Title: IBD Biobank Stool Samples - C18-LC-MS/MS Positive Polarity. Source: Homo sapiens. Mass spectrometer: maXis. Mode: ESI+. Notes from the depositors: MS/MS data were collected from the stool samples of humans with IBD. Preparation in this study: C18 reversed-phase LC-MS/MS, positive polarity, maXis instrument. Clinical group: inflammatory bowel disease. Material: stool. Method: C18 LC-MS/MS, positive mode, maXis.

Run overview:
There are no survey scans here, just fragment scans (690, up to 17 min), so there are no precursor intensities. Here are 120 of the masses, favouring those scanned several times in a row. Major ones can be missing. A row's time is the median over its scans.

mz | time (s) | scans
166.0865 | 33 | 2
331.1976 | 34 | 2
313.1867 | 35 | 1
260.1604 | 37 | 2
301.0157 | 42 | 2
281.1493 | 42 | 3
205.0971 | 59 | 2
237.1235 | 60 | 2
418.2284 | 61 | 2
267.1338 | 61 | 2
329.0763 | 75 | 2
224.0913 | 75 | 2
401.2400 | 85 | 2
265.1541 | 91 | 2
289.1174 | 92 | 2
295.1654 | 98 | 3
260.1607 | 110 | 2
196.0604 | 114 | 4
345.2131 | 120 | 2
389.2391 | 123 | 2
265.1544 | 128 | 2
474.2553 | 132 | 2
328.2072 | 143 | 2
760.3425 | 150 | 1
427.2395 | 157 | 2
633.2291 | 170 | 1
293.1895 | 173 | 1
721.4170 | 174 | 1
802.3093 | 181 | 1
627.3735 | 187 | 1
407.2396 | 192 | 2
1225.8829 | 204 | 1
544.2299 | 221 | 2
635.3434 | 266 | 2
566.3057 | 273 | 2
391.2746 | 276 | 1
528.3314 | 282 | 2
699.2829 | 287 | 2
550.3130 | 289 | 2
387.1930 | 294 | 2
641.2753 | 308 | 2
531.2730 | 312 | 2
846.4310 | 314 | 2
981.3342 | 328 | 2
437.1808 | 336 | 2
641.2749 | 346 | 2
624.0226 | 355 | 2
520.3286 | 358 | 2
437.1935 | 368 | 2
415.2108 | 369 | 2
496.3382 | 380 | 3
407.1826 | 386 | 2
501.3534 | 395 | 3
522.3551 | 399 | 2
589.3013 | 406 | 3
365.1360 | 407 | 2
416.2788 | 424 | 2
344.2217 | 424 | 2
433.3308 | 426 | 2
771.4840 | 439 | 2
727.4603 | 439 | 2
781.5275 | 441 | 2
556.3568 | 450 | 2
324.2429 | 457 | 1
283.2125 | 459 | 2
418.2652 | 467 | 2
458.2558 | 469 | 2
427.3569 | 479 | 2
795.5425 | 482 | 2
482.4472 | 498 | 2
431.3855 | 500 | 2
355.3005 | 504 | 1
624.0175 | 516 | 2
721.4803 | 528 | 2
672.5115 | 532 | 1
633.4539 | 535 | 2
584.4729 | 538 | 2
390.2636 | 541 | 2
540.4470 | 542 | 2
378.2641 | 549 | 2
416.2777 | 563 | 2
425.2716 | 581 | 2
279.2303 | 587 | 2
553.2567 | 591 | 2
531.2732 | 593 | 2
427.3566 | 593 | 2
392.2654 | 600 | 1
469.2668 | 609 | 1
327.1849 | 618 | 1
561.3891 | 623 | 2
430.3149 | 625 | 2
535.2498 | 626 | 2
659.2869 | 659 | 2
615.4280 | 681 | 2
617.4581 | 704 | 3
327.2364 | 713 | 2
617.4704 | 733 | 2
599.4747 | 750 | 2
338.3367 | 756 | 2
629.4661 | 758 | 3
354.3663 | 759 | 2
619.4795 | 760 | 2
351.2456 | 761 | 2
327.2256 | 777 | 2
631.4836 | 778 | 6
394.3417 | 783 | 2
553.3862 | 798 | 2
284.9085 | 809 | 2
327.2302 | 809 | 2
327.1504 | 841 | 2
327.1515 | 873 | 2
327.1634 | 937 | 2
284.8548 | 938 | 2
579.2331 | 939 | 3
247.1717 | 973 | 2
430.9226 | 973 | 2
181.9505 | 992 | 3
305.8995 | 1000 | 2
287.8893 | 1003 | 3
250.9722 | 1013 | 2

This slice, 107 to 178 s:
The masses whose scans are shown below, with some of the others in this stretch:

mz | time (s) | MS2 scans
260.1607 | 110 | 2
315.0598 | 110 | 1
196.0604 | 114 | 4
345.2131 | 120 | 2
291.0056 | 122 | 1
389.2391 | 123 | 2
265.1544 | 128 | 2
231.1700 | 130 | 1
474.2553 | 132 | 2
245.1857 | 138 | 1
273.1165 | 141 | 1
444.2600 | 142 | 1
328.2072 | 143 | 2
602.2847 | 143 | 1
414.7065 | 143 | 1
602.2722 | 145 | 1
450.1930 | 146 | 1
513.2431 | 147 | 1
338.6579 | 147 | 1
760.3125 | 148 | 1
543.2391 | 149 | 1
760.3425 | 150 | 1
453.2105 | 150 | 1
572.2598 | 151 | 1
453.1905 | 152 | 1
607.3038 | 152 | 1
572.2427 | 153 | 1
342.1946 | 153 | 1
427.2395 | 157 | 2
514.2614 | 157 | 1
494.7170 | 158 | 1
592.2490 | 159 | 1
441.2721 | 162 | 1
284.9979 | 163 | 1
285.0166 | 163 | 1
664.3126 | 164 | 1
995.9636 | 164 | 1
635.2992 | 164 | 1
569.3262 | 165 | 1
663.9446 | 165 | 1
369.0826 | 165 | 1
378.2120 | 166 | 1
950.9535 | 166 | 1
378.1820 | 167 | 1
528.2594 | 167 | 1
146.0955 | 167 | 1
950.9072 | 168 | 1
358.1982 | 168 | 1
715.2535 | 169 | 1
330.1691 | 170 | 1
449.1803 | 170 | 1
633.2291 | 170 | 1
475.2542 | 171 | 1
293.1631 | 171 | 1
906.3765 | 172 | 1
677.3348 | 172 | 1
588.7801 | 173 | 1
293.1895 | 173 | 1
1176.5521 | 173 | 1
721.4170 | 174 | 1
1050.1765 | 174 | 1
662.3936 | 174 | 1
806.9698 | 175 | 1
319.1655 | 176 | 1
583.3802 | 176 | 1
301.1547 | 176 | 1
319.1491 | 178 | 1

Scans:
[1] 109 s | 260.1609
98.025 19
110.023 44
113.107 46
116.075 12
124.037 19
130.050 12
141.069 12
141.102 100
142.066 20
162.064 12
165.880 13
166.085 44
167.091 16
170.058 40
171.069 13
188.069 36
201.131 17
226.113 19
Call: Low-mass fragments fit 130.050 C5H8NO3+, 113.107 C6H13N2+, 110.023 C5H4NO2+, 98.025 C4H4NO2+. No confident formula. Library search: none.

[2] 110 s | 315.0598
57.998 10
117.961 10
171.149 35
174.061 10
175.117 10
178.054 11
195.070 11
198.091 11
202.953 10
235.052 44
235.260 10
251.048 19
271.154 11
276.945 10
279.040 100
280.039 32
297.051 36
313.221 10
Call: Best ion formula, uncertain: C15H11N2O6+.

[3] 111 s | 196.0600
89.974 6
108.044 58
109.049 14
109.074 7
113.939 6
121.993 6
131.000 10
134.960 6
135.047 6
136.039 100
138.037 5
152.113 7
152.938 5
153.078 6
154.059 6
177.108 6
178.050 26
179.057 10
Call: Likely formula C9H9NO4 ([M+H]+, ion C9H10NO4+).
Fragment ions:
m/z 108.044 C6H6NO+ (loss of C3H4O3)
m/z 136.039 C7H6NO2+ (loss of C2H4O2)
m/z 178.050 C9H8NO3+ (loss of H2O)
Candidates for C9H9NO4 [M+H]+, with the chance of each:
N-Acetyl Mesalazine, CC(=O)Nc1ccc(O)c(C(=O)O)c1 0.36
4-acetamidosalicylic acid, CC(=O)Nc1ccc(C(=O)O)c(O)c1 0.08
none of these 0.56

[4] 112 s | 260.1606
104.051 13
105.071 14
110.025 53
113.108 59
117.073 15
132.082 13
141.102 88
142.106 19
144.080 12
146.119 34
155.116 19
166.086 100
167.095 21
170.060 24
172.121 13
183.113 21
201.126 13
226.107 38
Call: Low-mass fragments fit 113.108 C6H13N2+. Candidate ion formulas, none certain: C11H22N3O4+ 0.12. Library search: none.

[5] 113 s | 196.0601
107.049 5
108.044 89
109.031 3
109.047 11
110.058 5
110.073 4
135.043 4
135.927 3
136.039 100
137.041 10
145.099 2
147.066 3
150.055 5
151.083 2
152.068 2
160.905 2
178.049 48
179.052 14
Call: [M+H]+ of C9H9NO4. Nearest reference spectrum N-Acetyl Mesalazine, CC(=O)Nc1ccc(O)c(C(=O)O)c1; the fit is partial, so an isomer is as likely. Belongs to Benzene and substituted derivatives.
Fragment ions:
m/z 108.044 C6H6NO+ (loss of C3H4O3)
m/z 136.039 C7H6NO2+ (loss of C2H4O2)
m/z 150.055 C8H8NO2+ (loss of CH2O2)
m/z 178.049 C9H8NO3+ (loss of H2O)

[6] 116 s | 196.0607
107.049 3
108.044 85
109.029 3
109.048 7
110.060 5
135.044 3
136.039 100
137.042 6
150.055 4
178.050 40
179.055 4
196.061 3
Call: Level 3: C9H9NO4 | [M+H]+ | N-Acetyl Mesalazine or isomer | O=C(O)c1cc(NC(C)=O)ccc1O.
Fragment ions:
m/z 108.044 C6H6NO+ (loss of C3H4O3)
m/z 110.060 C6H8NO+ (loss of C3H2O3)
m/z 136.039 C7H6NO2+ (loss of C2H4O2)
m/z 150.055 C8H8NO2+ (loss of CH2O2)
m/z 178.050 C9H8NO3+ (loss of H2O)
m/z 196.061 C9H10NO4+ (precursor)

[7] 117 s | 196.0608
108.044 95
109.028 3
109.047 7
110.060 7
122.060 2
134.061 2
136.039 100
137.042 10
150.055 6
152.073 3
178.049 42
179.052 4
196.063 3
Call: C9H9NO4, [M+H]+: N-Acetyl Mesalazine or an isomer (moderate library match). CC(=O)Nc1ccc(O)c(C(=O)O)c1. Class: Benzenoids > Benzene and substituted derivatives.
Fragment ions:
m/z 108.044 C6H6NO+ (loss of C3H4O3)
m/z 110.060 C6H8NO+ (loss of C3H2O3)
m/z 136.039 C7H6NO2+ (loss of C2H4O2)
m/z 150.055 C8H8NO2+ (loss of CH2O2)
m/z 178.049 C9H8NO3+ (loss of H2O)

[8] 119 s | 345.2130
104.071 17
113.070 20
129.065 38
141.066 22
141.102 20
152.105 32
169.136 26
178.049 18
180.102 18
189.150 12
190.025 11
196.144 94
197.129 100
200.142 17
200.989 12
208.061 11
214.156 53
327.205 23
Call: Low-mass fragments fit 104.071 C4H10NO2+. Candidate ion formulas, none certain: C15H29N4O5+ 0.16. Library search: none.

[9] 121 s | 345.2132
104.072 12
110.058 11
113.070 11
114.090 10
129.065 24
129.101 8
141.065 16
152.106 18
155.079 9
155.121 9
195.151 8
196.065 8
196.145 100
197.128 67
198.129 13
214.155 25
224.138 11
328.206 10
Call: Candidate ion formulas, none certain: C15H29N4O5+ 0.17. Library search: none.

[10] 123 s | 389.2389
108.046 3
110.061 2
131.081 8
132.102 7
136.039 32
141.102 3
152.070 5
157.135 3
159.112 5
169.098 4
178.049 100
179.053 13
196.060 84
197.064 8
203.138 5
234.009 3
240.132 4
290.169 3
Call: Best ion formula, uncertain: C17H33N4O6+. This scan alone may not settle the call.
Fragment ions:
m/z 131.081 C5H11N2O2+
m/z 132.102 C6H14NO2+
m/z 136.039 C7H6NO2+
m/z 152.070 C8H10NO2+
m/z 159.112 C7H15N2O2+
m/z 169.098 C8H13N2O2+
m/z 178.049 C9H8NO3+
m/z 196.060 C9H10NO4+
m/z 203.138 C9H19N2O3+

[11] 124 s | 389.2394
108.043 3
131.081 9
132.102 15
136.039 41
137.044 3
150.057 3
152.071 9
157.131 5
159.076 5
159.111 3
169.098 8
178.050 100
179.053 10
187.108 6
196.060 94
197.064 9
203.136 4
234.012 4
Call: Likely formula C17H32N4O6 ([M+H]+, ion C17H33N4O6+). This scan alone may not settle the call.
Fragment ions:
m/z 131.081 C5H11N2O2+
m/z 132.102 C6H14NO2+
m/z 136.039 C7H6NO2+
m/z 152.071 C8H10NO2+
m/z 159.076 C6H11N2O3+
m/z 178.050 C9H8NO3+
m/z 187.108 C8H15N2O3+
m/z 196.060 C9H10NO4+

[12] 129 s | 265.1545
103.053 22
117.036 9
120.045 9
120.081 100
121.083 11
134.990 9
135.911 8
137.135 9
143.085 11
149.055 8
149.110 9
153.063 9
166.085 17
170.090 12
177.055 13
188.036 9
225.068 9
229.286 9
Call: Likely formula C14H20N2O3 ([M+H]+, ion C14H21N2O3+). Likely class: Carboxylic acids and derivatives.
Fragment ions:
m/z 103.053 C8H7+
m/z 120.045 C7H6NO+
m/z 120.081 C8H10N+
m/z 143.085 C11H11+
m/z 166.085 C9H12NO2+ (loss of C5H9NO)
m/z 177.055 C10H9O3+ (loss of C4H12N2)

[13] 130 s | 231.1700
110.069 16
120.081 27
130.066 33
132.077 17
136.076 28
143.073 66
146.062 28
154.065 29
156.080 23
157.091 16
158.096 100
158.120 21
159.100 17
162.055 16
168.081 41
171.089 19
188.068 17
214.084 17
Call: Best ion formula, uncertain: C11H23N2O3+. The call may need more than this one scan. Much of the strong signal is not assigned to this ion.

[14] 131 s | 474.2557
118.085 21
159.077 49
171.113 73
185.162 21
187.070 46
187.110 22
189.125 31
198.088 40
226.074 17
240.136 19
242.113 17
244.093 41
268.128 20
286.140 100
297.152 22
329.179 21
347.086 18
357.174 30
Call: Low-mass fragments fit 118.085 C5H12NO2+. No confident formula. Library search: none.

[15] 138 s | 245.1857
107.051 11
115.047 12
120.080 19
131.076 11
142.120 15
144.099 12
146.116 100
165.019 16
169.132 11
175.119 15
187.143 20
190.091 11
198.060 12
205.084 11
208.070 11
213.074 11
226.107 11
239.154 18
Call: Best ion formula, uncertain: C12H25N2O3+. Much of the strong signal is not assigned to this ion.

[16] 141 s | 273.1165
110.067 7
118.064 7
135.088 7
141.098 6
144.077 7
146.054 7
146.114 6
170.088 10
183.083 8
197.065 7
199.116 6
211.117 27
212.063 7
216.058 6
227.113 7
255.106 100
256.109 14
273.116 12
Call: Neutral losses: H2O to 255.106. Candidate ion formulas, none certain: C9H21O9+ 0.68. The first would be C9H20O9 as [M+H]+. If C9H21O9+: assigned ions: 255.106 C9H19O8+, 227.113 C8H19O7+, 211.117 C8H19O6+, 197.065 C6H13O7+. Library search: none.

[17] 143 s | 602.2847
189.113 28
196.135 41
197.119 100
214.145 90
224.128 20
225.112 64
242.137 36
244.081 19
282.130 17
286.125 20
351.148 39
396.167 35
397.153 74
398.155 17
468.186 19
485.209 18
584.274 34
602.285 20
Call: Neutral losses: H2O to 584.274. Candidate ion formulas, none certain: C30H46NNaO8P+ 0.17. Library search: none.

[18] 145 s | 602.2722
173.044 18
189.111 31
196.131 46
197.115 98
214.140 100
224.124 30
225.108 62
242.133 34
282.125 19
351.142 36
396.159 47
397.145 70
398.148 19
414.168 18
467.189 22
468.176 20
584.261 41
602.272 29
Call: Neutral losses: H2O to 584.261. Candidate ion formulas, none certain: C33H41NNaO8+ 0.15. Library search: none.

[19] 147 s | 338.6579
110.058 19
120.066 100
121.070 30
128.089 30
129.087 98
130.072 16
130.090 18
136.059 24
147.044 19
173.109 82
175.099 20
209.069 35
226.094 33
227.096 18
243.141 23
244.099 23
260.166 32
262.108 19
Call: Low-mass fragments fit 120.066 C4H10NO3+. No confident formula. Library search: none.

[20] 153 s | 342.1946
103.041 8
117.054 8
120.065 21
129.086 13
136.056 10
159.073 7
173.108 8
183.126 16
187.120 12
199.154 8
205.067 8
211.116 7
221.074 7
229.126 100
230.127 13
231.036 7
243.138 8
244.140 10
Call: Low-mass fragments fit 120.065 C4H10NO3+, 117.054 C5H9O3+. No confident formula. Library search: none.

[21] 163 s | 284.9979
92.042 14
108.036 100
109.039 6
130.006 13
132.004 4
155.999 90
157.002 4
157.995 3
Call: Candidate ion formulas, none certain: C10H6FN2O5S+ 0.56. The first would be C10H5FN2O5S as [M+H]+. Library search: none.

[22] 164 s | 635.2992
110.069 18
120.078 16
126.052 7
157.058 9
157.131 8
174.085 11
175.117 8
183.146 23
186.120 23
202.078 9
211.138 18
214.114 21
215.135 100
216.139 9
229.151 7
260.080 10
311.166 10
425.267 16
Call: Best ion formula, uncertain: C24H43N8O12+. The call may need more than this one scan.
Fragment ions:
m/z 311.166 C9H23N6O6+
m/z 425.267 C23H33N6O2+
Candidates for C24H42N8O12 [M+H]+, with the chance of each:
NCCCCNC(=O)C(CCCN(O)C=O)NC(=O)C(CO)NC(=O)C(NC(=O)C(CCCNC=O)NC=O)C(O)C(=O)O (in silico) 0.10
none of these 0.90

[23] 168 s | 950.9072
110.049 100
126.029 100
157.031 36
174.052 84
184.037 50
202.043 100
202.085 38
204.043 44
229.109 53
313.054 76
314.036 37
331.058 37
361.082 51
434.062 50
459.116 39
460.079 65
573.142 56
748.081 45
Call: Best ion formula, uncertain: C60H120NO6+.

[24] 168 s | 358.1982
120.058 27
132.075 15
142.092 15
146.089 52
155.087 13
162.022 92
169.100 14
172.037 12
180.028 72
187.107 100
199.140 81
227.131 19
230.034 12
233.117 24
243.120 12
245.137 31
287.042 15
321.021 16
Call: Best ion formula, uncertain: C16H28N3O6+. The call may need more than this one scan.
Fragment ions:
m/z 120.058 C8H8O+•
m/z 132.075 C4H10N3O2+
m/z 169.100 C13H13+
m/z 172.037 C7H8O5+•
m/z 180.028 C8H6NO4+
m/z 187.107 C8H15N2O3+
m/z 227.131 C15H17NO+•
m/z 233.117 C14H17O3+
m/z 245.137 C12H21O5+

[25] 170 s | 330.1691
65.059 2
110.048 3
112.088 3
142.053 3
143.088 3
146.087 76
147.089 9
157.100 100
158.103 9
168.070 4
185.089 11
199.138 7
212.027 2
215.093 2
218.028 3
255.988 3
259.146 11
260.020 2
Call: Best ion formula, uncertain: C19H24NO4+.
Fragment ions:
m/z 157.100 C12H13+

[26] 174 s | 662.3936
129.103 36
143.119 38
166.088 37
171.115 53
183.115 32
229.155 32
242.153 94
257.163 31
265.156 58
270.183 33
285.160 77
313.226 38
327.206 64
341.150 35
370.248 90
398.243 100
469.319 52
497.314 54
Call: Low-mass fragments fit 129.103 C6H13N2O+. No confident formula. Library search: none.

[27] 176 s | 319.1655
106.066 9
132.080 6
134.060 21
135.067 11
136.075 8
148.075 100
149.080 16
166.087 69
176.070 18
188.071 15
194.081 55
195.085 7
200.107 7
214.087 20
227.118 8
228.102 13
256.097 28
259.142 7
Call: Likely formula C17H22N2O4 ([M+H]+, ion C17H23N2O4+).
Fragment ions:
m/z 106.066 C7H8N+
m/z 132.080 C9H10N+
m/z 134.060 C8H8NO+
m/z 135.067 C8H9NO+•
m/z 136.075 C8H10NO+
m/z 148.075 C9H10NO+
m/z 166.087 C9H12NO2+
m/z 176.070 C10H10NO2+
m/z 194.081 C10H12NO3+
m/z 200.107 C13H14NO+
m/z 214.087 C13H12NO2+
m/z 227.118 C14H15N2O+ (loss of C3H8O3)
m/z 228.102 C14H14NO2+ (loss of C3H9NO2)
m/z 256.097 C15H14NO3+
m/z 259.142 C15H19N2O2+ (loss of C2H4O2)

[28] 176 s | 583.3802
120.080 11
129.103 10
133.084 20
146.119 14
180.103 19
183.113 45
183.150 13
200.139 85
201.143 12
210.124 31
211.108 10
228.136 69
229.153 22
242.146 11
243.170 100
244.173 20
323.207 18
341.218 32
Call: Low-mass fragments fit 129.103 C6H13N2O+, 120.080 C8H10N+. No confident formula. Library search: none.

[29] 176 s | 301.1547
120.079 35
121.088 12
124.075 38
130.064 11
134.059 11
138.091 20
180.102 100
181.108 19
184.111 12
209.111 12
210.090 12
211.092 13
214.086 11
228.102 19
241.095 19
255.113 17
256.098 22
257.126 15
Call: Appears at about the same time as scan 27, and together they fit one molecule, C17H22N2O4, as [M+H]+ there and [M+H-H2O]+ here. The ion is then C17H21N2O3+.
Fragment ions:
m/z 120.079 C8H10N+
m/z 121.088 C8H11N+•
m/z 124.075 C7H10NO+
m/z 130.064 C9H8N+
m/z 134.059 C8H8NO+
m/z 138.091 C8H12NO+
m/z 180.102 C10H14NO2+
m/z 184.111 C13H14N+
m/z 210.090 C14H12NO+ (loss of C3H9NO2)
m/z 214.086 C13H12NO2+ (loss of C4H9NO)
m/z 228.102 C14H14NO2+ (loss of C3H7NO)
m/z 241.095 C14H13N2O2+ (loss of C3H8O)
m/z 255.113 C15H15N2O2+ (loss of C2H6O)
m/z 256.098 C15H14NO3+ (loss of C2H7N)
m/z 257.126 C15H17N2O2+ (loss of C2H4O)

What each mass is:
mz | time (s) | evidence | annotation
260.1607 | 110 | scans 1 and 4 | unknown
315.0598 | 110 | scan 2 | tentatively C15H11N2O6+
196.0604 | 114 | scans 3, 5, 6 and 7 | tentatively N-Acetyl Mesalazine or an isomer, C9H9NO4 [M+H]+
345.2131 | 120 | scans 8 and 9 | unknown
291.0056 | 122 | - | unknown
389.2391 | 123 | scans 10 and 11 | probably C17H32N4O6 [M+H]+
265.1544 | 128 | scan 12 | probably C14H20N2O3 [M+H]+
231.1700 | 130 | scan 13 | tentatively C11H23N2O3+ (the spectrum may be mixed)
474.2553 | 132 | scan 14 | unknown
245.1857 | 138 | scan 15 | tentatively C12H25N2O3+ (the spectrum may be mixed)
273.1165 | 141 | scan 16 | unknown
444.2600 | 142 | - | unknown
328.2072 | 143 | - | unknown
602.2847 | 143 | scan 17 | unknown
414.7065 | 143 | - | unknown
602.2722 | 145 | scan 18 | unknown
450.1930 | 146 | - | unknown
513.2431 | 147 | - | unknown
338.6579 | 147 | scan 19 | unknown
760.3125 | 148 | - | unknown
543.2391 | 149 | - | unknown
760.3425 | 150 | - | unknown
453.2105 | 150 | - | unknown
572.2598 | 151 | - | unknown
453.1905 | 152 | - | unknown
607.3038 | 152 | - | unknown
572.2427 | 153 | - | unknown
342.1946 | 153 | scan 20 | unknown
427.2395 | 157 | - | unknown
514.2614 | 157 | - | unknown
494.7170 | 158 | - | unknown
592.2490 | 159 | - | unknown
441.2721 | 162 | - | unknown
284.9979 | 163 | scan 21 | unknown
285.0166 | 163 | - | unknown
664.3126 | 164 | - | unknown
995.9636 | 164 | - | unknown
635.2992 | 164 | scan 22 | tentatively C24H43N8O12+
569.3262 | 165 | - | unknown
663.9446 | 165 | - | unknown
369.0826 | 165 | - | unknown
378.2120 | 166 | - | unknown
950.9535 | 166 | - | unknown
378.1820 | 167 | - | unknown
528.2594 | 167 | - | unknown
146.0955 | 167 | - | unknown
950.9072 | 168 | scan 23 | tentatively C60H120NO6+
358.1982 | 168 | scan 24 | tentatively C16H28N3O6+
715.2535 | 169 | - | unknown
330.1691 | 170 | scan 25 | tentatively C19H24NO4+
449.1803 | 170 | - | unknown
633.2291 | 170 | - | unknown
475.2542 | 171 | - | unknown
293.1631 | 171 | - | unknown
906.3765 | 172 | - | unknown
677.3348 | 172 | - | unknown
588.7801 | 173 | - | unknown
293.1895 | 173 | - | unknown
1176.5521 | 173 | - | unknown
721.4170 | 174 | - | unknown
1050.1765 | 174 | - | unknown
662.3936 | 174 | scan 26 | unknown
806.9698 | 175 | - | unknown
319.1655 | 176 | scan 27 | probably C17H22N2O4 [M+H]+
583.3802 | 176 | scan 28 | unknown
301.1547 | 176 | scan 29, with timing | probably [M+H-H2O]+ of the molecule that gives 319.1655 (C17H22N2O4)
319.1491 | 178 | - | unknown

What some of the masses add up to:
- At 176 s, 2 masses probably come from one molecule, C17H22N2O4: 319.1655 [M+H]+ and 301.1547 [M+H-H2O]+.